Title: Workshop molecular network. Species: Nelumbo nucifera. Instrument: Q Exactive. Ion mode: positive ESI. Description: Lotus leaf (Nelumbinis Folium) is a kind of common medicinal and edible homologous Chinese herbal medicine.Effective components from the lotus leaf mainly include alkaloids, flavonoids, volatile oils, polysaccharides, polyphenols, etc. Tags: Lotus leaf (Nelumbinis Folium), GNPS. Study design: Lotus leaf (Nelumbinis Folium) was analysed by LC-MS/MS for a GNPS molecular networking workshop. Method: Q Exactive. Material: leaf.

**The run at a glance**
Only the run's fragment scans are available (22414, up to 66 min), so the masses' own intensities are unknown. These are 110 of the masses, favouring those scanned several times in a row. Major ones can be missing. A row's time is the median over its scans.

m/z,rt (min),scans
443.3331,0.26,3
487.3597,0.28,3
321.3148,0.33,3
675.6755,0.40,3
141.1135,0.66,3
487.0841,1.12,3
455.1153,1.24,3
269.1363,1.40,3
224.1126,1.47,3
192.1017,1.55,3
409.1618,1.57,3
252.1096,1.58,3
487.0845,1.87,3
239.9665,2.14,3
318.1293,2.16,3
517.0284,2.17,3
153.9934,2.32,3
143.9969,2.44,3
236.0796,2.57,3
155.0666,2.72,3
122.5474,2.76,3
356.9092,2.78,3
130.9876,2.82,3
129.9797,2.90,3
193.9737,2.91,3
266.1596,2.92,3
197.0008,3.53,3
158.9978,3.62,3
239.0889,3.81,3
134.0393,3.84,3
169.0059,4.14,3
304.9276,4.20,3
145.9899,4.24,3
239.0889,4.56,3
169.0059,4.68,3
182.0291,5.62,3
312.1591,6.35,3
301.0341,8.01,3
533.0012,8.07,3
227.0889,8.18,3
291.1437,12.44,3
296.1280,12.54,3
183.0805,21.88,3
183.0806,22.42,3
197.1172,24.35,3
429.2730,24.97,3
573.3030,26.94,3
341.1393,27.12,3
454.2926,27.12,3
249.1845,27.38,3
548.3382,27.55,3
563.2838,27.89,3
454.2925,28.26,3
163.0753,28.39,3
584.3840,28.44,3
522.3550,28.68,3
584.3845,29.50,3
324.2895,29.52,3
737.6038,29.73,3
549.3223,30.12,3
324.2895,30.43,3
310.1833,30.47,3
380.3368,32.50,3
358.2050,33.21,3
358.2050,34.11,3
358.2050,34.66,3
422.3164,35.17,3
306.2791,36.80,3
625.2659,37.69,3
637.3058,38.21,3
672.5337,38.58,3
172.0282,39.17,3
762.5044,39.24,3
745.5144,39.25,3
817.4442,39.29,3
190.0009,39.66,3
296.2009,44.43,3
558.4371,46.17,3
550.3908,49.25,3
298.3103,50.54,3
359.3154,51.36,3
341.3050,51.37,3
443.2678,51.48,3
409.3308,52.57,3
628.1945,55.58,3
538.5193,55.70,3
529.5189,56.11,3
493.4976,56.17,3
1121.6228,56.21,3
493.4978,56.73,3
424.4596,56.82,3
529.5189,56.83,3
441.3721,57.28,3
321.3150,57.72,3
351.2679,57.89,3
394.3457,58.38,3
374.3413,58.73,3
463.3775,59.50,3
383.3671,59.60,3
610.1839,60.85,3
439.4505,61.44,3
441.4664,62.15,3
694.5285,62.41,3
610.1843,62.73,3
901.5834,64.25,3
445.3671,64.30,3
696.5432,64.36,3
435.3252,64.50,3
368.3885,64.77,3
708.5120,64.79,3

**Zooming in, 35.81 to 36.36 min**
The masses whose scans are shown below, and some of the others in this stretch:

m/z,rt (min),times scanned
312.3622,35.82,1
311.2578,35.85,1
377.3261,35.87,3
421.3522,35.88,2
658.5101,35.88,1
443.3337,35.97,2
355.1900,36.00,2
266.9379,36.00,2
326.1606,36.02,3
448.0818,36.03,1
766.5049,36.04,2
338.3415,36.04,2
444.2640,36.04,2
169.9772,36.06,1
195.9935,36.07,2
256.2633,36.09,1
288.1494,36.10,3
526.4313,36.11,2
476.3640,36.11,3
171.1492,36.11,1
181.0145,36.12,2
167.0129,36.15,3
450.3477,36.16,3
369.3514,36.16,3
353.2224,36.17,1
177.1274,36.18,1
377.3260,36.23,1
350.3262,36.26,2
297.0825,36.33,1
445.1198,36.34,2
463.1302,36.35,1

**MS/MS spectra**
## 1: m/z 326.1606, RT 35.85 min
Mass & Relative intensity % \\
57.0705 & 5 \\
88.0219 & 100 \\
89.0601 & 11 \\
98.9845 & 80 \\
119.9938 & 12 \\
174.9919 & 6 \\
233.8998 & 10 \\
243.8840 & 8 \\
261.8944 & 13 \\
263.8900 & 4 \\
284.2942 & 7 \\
Tentatively CN(C)C(=S)Sc1cc(C(C)(C)C)c(O)c(C(C)(C)C)c1 or a related isomer (C17H27NOS2, [M+H]+). Much of the strong signal is not assigned to this ion.

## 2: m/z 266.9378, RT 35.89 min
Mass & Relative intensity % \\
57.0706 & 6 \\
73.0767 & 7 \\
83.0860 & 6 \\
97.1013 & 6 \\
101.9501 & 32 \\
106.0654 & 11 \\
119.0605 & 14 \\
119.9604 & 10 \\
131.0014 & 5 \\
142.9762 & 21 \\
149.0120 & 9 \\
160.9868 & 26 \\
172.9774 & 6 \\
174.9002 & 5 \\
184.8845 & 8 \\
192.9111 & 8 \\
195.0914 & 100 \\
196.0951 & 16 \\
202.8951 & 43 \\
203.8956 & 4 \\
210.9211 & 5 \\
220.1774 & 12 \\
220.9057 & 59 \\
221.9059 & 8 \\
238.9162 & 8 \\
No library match. No confident formula.

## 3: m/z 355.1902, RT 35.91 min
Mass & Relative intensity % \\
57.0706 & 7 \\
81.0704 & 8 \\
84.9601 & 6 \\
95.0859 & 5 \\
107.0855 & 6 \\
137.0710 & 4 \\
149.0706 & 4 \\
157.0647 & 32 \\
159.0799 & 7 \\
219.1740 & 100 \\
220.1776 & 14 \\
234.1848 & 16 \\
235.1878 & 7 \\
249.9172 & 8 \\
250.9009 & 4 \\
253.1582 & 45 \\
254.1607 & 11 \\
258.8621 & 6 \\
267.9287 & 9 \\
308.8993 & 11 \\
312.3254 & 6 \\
Ion C22H27O4+, likely [M+H]+ of C22H26O4; structure open. Likely class: Steroids and steroid derivatives.
Ranked candidates for C22H26O4 [M+H]+:
- CC(=O)Oc1ccc2c(c1)C=CC1C2CCC2(C)C(OC(C)=O)CCC12 (in silico), p=0.13
- something else, p=0.87
Fragment ions:
- m/z 253.1582 C18H21O+
- m/z 219.1740 C15H23O+
- m/z 159.0799 C11H11O+
- m/z 157.0647 C11H9O+
- m/z 107.0855 C8H11+
- m/z 95.0859 C7H11+
- m/z 81.0704 C6H9+
- m/z 57.0706 C4H9+

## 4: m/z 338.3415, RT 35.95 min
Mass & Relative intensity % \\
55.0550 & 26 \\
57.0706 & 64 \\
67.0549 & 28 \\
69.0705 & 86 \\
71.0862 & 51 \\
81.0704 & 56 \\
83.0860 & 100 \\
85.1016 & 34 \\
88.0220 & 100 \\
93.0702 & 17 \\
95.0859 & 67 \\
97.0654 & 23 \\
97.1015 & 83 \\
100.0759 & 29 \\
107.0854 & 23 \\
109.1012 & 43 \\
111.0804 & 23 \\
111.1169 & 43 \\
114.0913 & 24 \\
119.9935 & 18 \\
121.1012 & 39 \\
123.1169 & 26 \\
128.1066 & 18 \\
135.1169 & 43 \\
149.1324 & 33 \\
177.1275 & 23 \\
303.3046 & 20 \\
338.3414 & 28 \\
Likely the lipid FA 22:1 amide (C22H43NO, [M+H]+).
Fragment ions:
- m/z 338.3414 C22H44NO+ (precursor)
- m/z 303.3046 C22H39+
- m/z 149.1324 C11H17+
- m/z 135.1169 C10H15+
- m/z 128.1066 C7H14NO+
- m/z 123.1169 C9H15+
- m/z 121.1012 C9H13+
- m/z 114.0913 C6H12NO+
- m/z 111.1169 C8H15+
- m/z 111.0804 C7H11O+
- m/z 109.1012 C8H13+
- m/z 107.0854 C8H11+
- m/z 100.0759 C5H10NO+
- m/z 97.1015 C7H13+
- m/z 97.0654 C6H9O+
- m/z 95.0859 C7H11+
- m/z 93.0702 C7H9+
- m/z 85.1016 C6H13+
- m/z 83.0860 C6H11+
- m/z 81.0704 C6H9+
- m/z 71.0862 C5H11+
- m/z 69.0705 C5H9+
- m/z 67.0549 C5H7+
- m/z 57.0706 C4H9+
- m/z 55.0550 C4H7+

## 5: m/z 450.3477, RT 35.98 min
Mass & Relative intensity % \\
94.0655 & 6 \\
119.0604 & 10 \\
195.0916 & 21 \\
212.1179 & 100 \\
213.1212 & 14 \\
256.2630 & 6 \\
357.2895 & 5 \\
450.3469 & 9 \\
Ion C29H44N3O+, likely [M+H]+ of C29H43N3O; structure open.
Ranked candidates for C29H43N3O [M+H]+:
- CCCCCCCCCCCCCCCC(=O)NC(=Nc1ccccc1)Nc1ccccc1 (in silico), p=0.22
- something else, p=0.78
Fragment ions:
- m/z 450.3469 C29H44N3O+ (precursor)
- m/z 357.2895 C23H37N2O+
- m/z 256.2630 C16H34NO+
- m/z 212.1179 C13H14N3+
- m/z 195.0916 C13H11N2+
- m/z 119.0604 C7H7N2+
- m/z 94.0655 C6H8N+

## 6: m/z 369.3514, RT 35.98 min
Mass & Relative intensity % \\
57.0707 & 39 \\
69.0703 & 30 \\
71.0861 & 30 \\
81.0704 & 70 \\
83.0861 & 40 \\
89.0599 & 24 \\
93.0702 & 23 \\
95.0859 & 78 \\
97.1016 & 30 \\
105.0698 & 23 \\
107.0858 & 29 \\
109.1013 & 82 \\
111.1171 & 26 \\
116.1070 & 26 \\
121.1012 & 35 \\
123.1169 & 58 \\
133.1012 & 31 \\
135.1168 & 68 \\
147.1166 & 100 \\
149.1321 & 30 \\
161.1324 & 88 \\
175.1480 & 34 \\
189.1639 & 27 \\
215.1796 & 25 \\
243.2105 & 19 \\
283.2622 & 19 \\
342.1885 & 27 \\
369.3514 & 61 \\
Ion formula C27H45+; adduct and structure open. Likely class: Steroids and steroid derivatives.
Fragment ions:
- m/z 369.3514 C27H45+ (precursor)
- m/z 243.2105 C18H27+
- m/z 215.1796 C16H23+
- m/z 189.1639 C14H21+
- m/z 175.1480 C13H19+
- m/z 161.1324 C12H17+
- m/z 149.1321 C11H17+
- m/z 147.1166 C11H15+
- m/z 135.1168 C10H15+
- m/z 133.1012 C10H13+
- m/z 123.1169 C9H15+
- m/z 121.1012 C9H13+
- m/z 111.1171 C8H15+
- m/z 109.1013 C8H13+
- m/z 107.0858 C8H11+
- m/z 105.0698 C8H9+
- m/z 97.1016 C7H13+
- m/z 95.0859 C7H11+
- m/z 93.0702 C7H9+
- m/z 83.0861 C6H11+
- m/z 81.0704 C6H9+
- m/z 71.0861 C5H11+
- m/z 69.0703 C5H9+
- m/z 57.0707 C4H9+

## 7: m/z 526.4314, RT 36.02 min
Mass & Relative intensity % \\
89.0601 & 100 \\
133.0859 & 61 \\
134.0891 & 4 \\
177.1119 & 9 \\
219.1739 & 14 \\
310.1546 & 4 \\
Ion C27H60NO8+, likely [M+NH4]+ of C27H56O8; structure open. Likely class: Organooxygen compounds.
Ranked candidates for C27H56O8 [M+NH4]+:
- CCCCCCCCCCCCCOCCOCCOCCOCCOCCOCCOCCO, p=0.19
- CCCCCCCCCCCC(C)OCCOCCOCCOCCOCCOCCOCCO (in silico), p=0.10
- something else, p=0.71
Fragment ions:
- m/z 219.1739 C15H23O+

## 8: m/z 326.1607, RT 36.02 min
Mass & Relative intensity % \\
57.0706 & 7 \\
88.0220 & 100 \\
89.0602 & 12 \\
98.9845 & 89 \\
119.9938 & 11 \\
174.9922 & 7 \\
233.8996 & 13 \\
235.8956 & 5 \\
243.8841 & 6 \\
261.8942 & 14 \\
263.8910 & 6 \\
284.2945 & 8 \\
Tentatively CN(C)C(=S)Sc1cc(C(C)(C)C)c(O)c(C(C)(C)C)c1 or a related isomer (C17H27NOS2, [M+H]+). Much of the strong signal is not assigned to this ion.

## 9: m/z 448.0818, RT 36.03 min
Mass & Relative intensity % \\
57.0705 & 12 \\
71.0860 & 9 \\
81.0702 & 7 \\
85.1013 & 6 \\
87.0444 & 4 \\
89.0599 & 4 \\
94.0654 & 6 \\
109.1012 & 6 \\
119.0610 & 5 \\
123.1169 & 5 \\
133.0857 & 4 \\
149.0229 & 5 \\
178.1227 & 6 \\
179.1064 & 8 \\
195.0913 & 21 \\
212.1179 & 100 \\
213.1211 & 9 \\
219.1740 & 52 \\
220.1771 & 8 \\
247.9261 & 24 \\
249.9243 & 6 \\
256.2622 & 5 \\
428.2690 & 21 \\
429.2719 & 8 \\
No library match. No confident formula. By mass alone: 123.1169 C9H15+, 119.0610 C7H7N2+, 109.1012 C8H13+, 94.0654 C6H8N+, 85.1013 C6H13+, 81.0702 C6H9+, 71.0860 C5H11+.

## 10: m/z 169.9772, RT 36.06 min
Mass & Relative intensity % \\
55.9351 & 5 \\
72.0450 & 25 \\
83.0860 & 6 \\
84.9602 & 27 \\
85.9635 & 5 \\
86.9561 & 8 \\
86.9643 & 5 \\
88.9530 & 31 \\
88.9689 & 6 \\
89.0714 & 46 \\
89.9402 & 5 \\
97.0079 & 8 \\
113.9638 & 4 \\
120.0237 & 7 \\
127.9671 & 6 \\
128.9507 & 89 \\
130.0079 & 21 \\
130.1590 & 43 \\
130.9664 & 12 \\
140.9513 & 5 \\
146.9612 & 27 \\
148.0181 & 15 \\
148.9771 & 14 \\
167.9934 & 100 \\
Likely inorganic or metal-containing ion.

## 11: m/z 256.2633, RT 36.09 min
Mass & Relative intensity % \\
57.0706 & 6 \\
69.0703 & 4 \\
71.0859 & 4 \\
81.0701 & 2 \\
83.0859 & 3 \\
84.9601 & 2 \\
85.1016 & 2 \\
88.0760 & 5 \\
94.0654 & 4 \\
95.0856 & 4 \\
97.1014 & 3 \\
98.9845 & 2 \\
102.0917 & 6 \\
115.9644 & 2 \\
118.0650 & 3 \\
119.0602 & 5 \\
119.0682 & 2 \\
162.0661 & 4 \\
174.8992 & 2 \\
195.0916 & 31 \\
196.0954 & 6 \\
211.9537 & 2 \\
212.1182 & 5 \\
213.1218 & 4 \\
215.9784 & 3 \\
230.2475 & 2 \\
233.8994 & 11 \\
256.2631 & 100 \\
Ion C16H34NO+, likely [M+H]+ of C16H33NO; structure open.

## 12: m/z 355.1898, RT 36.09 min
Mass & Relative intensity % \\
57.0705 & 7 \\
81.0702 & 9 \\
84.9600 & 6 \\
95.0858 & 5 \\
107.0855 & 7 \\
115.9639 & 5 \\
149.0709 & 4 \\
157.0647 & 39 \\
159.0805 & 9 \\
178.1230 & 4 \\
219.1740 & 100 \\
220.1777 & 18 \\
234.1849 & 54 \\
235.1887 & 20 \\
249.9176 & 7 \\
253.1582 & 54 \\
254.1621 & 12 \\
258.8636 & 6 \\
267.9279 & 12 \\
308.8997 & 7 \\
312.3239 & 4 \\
Ion C22H27O4+, likely [M+H]+ of C22H26O4; structure open. Likely class: Steroids and steroid derivatives.
Ranked candidates for C22H26O4 [M+H]+:
- CC(=O)Oc1ccc2c(c1)C=CC1C2CCC2(C)C(OC(C)=O)CCC12 (in silico), p=0.13
- something else, p=0.87
Fragment ions:
- m/z 253.1582 C18H21O+
- m/z 219.1740 C15H23O+
- m/z 159.0805 C11H11O+
- m/z 157.0647 C11H9O+
- m/z 107.0855 C8H11+
- m/z 95.0858 C7H11+
- m/z 81.0702 C6H9+
- m/z 57.0705 C4H9+

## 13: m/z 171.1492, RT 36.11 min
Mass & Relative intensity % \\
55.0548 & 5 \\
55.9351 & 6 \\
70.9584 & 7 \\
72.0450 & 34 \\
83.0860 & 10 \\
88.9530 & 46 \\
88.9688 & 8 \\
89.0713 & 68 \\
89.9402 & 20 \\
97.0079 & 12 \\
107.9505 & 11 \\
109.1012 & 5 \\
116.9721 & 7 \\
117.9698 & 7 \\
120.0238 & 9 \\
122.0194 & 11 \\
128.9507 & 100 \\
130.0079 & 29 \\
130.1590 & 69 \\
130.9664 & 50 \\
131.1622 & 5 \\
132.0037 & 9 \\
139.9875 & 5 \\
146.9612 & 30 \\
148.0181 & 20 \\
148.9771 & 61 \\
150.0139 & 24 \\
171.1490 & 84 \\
Tentative composition C9H19N2O+. The call may need more than this one scan. Much of the strong signal is not assigned to this ion.

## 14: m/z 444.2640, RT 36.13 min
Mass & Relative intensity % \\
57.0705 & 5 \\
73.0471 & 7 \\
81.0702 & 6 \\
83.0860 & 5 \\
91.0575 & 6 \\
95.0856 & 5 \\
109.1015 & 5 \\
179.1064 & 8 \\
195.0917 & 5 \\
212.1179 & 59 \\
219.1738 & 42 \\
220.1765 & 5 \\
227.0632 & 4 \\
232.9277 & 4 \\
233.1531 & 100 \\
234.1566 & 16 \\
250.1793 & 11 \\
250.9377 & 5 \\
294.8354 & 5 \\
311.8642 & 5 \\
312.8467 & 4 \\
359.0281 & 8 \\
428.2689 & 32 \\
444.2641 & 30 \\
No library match. Tentative formulas, best first: C28H34N3O2+, score 0.65. Top candidate: [M+H]+ of C28H33N3O2. Assuming C28H34N3O2+: assigned ions: 233.1531 C15H21O2+, 219.1738 C15H23O+, 212.1179 C13H14N3+, 195.0917 C13H11N2+, 179.1064 C11H15O2+, 109.1015 C8H13+, 95.0856 C7H11+, 83.0860 C6H11+, 81.0702 C6H9+, 57.0705 C4H9+.

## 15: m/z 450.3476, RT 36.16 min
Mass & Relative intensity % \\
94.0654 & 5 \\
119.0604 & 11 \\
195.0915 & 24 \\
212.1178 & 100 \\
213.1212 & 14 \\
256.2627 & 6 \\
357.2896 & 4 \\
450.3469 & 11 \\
Ion C29H44N3O+, likely [M+H]+ of C29H43N3O; structure open.
Ranked candidates for C29H43N3O [M+H]+:
- CCCCCCCCCCCCCCCC(=O)NC(=Nc1ccccc1)Nc1ccccc1 (in silico), p=0.22
- something else, p=0.78
Fragment ions:
- m/z 450.3469 C29H44N3O+ (precursor)
- m/z 357.2896 C23H37N2O+
- m/z 212.1178 C13H14N3+
- m/z 195.0915 C13H11N2+
- m/z 119.0604 C7H7N2+
- m/z 94.0654 C6H8N+

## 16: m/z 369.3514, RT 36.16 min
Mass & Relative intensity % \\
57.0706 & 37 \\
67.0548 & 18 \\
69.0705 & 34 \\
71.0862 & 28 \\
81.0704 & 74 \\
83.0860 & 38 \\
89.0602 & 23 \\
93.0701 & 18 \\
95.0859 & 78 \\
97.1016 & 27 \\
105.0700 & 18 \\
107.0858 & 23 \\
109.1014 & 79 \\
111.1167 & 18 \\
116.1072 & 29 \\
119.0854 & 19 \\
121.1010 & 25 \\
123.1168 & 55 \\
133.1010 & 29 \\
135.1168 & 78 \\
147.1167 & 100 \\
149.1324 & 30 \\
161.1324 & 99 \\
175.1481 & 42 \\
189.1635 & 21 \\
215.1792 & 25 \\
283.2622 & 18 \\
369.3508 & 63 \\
Ion formula C27H45+; adduct and structure open. Likely class: Steroids and steroid derivatives.
Ranked candidates:
- Cholestan-3-One, CC(C)CCCC(C)C1CCC2C3CCC4CC(=O)CCC4(C)C3CCC12C as [M+H-H2O]+, p=0.18
- 5-beta-cholestan-3-beta,6-beta-diol, CC(C)CCCC(C)C1CCC2C3CC(O)C4CC(O)CCC4(C)C3CCC12C as [M+H-2H2O]+, p=0.07
- 5beta-cholestane-3alpha,7alpha-diol, CC(C)CCCC(C)C1CCC2C3C(O)CC4CC(O)CCC4(C)C3CCC12C as [M+H-2H2O]+, p=0.06
- 5alpha-Hydroxycholesterol, CC(C)CCCC(C)C1CCC2C3CCC4(O)CC(O)CCC4(C)C3CCC12C as [M+H-2H2O]+, p=0.06
- CC(C)CCCC(C)C1CCC2C3CCC4CC(O)CC(O)C4(C)C3CCC12C as [M+H-2H2O]+, p=0.05
- something else, p=0.58
Fragment ions:
- m/z 369.3508 C27H45+ (precursor)
- m/z 215.1792 C16H23+
- m/z 189.1635 C14H21+
- m/z 175.1481 C13H19+
- m/z 161.1324 C12H17+
- m/z 149.1324 C11H17+
- m/z 147.1167 C11H15+
- m/z 135.1168 C10H15+
- m/z 133.1010 C10H13+
- m/z 123.1168 C9H15+
- m/z 121.1010 C9H13+
- m/z 119.0854 C9H11+
- m/z 111.1167 C8H15+
- m/z 109.1014 C8H13+
- m/z 107.0858 C8H11+
- m/z 105.0700 C8H9+
- m/z 97.1016 C7H13+
- m/z 95.0859 C7H11+
- m/z 93.0701 C7H9+
- m/z 83.0860 C6H11+
- m/z 81.0704 C6H9+
- m/z 71.0862 C5H11+
- m/z 69.0705 C5H9+
- m/z 67.0548 C5H7+
- m/z 57.0706 C4H9+

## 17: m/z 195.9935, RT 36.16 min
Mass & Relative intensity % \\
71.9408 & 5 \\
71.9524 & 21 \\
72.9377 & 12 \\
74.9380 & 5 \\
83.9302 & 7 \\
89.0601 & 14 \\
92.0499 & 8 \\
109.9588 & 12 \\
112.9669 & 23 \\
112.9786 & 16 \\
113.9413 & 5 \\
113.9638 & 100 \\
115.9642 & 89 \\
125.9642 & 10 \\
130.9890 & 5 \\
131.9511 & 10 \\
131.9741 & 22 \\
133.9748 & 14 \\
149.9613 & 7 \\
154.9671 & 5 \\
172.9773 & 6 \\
Likely inorganic or metal-containing ion.

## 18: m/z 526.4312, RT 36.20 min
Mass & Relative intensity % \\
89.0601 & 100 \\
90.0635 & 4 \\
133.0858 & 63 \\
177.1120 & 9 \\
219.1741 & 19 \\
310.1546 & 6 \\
Ion C27H60NO8+, likely [M+NH4]+ of C27H56O8; structure open. Likely class: Organooxygen compounds.
Ranked candidates for C27H56O8 [M+NH4]+:
- CCCCCCCCCCCCCOCCOCCOCCOCCOCCOCCOCCO, p=0.19
- CCCCCCCCCCCC(C)OCCOCCOCCOCCOCCOCCOCCO (in silico), p=0.10
- something else, p=0.71
Fragment ions:
- m/z 219.1741 C15H23O+

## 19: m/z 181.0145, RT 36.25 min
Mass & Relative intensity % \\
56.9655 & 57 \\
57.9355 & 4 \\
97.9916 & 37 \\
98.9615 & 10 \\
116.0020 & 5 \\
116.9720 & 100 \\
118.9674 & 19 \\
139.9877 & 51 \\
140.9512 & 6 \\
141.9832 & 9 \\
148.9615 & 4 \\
Likely inorganic or metal-containing ion.

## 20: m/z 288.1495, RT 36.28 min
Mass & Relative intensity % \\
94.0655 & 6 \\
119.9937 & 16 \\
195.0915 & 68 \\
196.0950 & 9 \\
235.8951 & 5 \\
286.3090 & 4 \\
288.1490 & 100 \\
Tentatively Triphenylguanidine, c1ccc(N=C(Nc2ccccc2)Nc2ccccc2)cc1 or a related isomer (C19H17N3, [M+H]+).
Ranked candidates for C19H17N3 [M+H]+:
- Triphenylguanidine, c1ccc(N=C(Nc2ccccc2)Nc2ccccc2)cc1, p=0.12
- C.I. Basic Red 9, N=C1C=CC(=C(c2ccc(N)cc2)c2ccc(N)cc2)C=C1, p=0.06
- something else, p=0.82
Fragment ions:
- m/z 288.1490 C19H18N3+ (precursor)
- m/z 195.0915 C13H11N2+
- m/z 94.0655 C6H8N+

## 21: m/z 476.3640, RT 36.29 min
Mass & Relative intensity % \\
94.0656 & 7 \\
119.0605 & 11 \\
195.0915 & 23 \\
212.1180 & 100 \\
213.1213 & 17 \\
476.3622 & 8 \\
Tentative composition C31H46N3O+.
Fragment ions:
- m/z 476.3622 C31H46N3O+ (precursor)
- m/z 212.1180 C13H14N3+
- m/z 195.0915 C13H11N2+
- m/z 119.0605 C7H7N2+
- m/z 94.0656 C6H8N+

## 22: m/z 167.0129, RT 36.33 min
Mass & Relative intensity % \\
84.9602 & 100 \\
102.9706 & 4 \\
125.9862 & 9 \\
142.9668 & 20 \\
Likely inorganic or metal-containing ion.

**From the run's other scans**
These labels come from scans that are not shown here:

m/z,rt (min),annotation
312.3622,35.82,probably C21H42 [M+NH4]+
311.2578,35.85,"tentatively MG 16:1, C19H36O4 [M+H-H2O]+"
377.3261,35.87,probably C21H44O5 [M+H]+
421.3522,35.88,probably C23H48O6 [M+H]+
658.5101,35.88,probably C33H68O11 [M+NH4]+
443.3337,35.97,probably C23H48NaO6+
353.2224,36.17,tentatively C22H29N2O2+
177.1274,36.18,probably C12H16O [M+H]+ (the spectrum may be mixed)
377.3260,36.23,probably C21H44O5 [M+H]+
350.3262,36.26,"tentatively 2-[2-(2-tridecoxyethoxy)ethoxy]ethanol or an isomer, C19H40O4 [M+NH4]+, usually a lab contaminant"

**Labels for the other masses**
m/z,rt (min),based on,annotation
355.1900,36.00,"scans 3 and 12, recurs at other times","probably C22H26O4 [M+H]+ (perhaps background, or a peak's tail)"
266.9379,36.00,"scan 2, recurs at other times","unassigned (perhaps background, or a peak's tail)"
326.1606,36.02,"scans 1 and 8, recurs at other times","tentatively CN(C)C(=S)Sc1cc(C(C)(C)C)c(O)c(C(C)(C)C)c1 or an isomer, C17H27NOS2 [M+H]+ (the spectrum may be mixed) (perhaps background, or a peak's tail)"
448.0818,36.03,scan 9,unassigned
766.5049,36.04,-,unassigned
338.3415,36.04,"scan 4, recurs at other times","likely FA 22:1 amide, C22H43NO [M+H]+, usually a lab contaminant (perhaps background, or a peak's tail)"
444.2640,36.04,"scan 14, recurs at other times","unassigned (perhaps background, or a peak's tail)"
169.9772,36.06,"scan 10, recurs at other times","probably an inorganic or metal-containing ion (perhaps background, or a peak's tail)"
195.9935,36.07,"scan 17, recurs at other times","probably an inorganic or metal-containing ion (perhaps background, or a peak's tail)"
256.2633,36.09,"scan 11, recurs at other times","probably C16H33NO [M+H]+ (perhaps background, or a peak's tail)"
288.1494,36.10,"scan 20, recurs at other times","tentatively Triphenylguanidine or an isomer, C19H17N3 [M+H]+, usually a lab contaminant (perhaps background, or a peak's tail)"
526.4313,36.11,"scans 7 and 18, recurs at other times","probably C27H56O8 [M+NH4]+ (perhaps background, or a peak's tail)"
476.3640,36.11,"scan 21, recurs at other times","tentatively C31H46N3O+ (perhaps background, or a peak's tail)"
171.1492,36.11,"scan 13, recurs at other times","tentatively C9H19N2O+ (the spectrum may be mixed) (perhaps background, or a peak's tail)"
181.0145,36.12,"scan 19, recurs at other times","probably an inorganic or metal-containing ion (perhaps background, or a peak's tail)"
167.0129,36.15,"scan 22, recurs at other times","probably an inorganic or metal-containing ion (perhaps background, or a peak's tail)"
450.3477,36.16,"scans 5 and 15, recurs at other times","probably C29H43N3O [M+H]+ (perhaps background, or a peak's tail)"
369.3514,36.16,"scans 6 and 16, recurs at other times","C27H45+ (perhaps background, or a peak's tail)"
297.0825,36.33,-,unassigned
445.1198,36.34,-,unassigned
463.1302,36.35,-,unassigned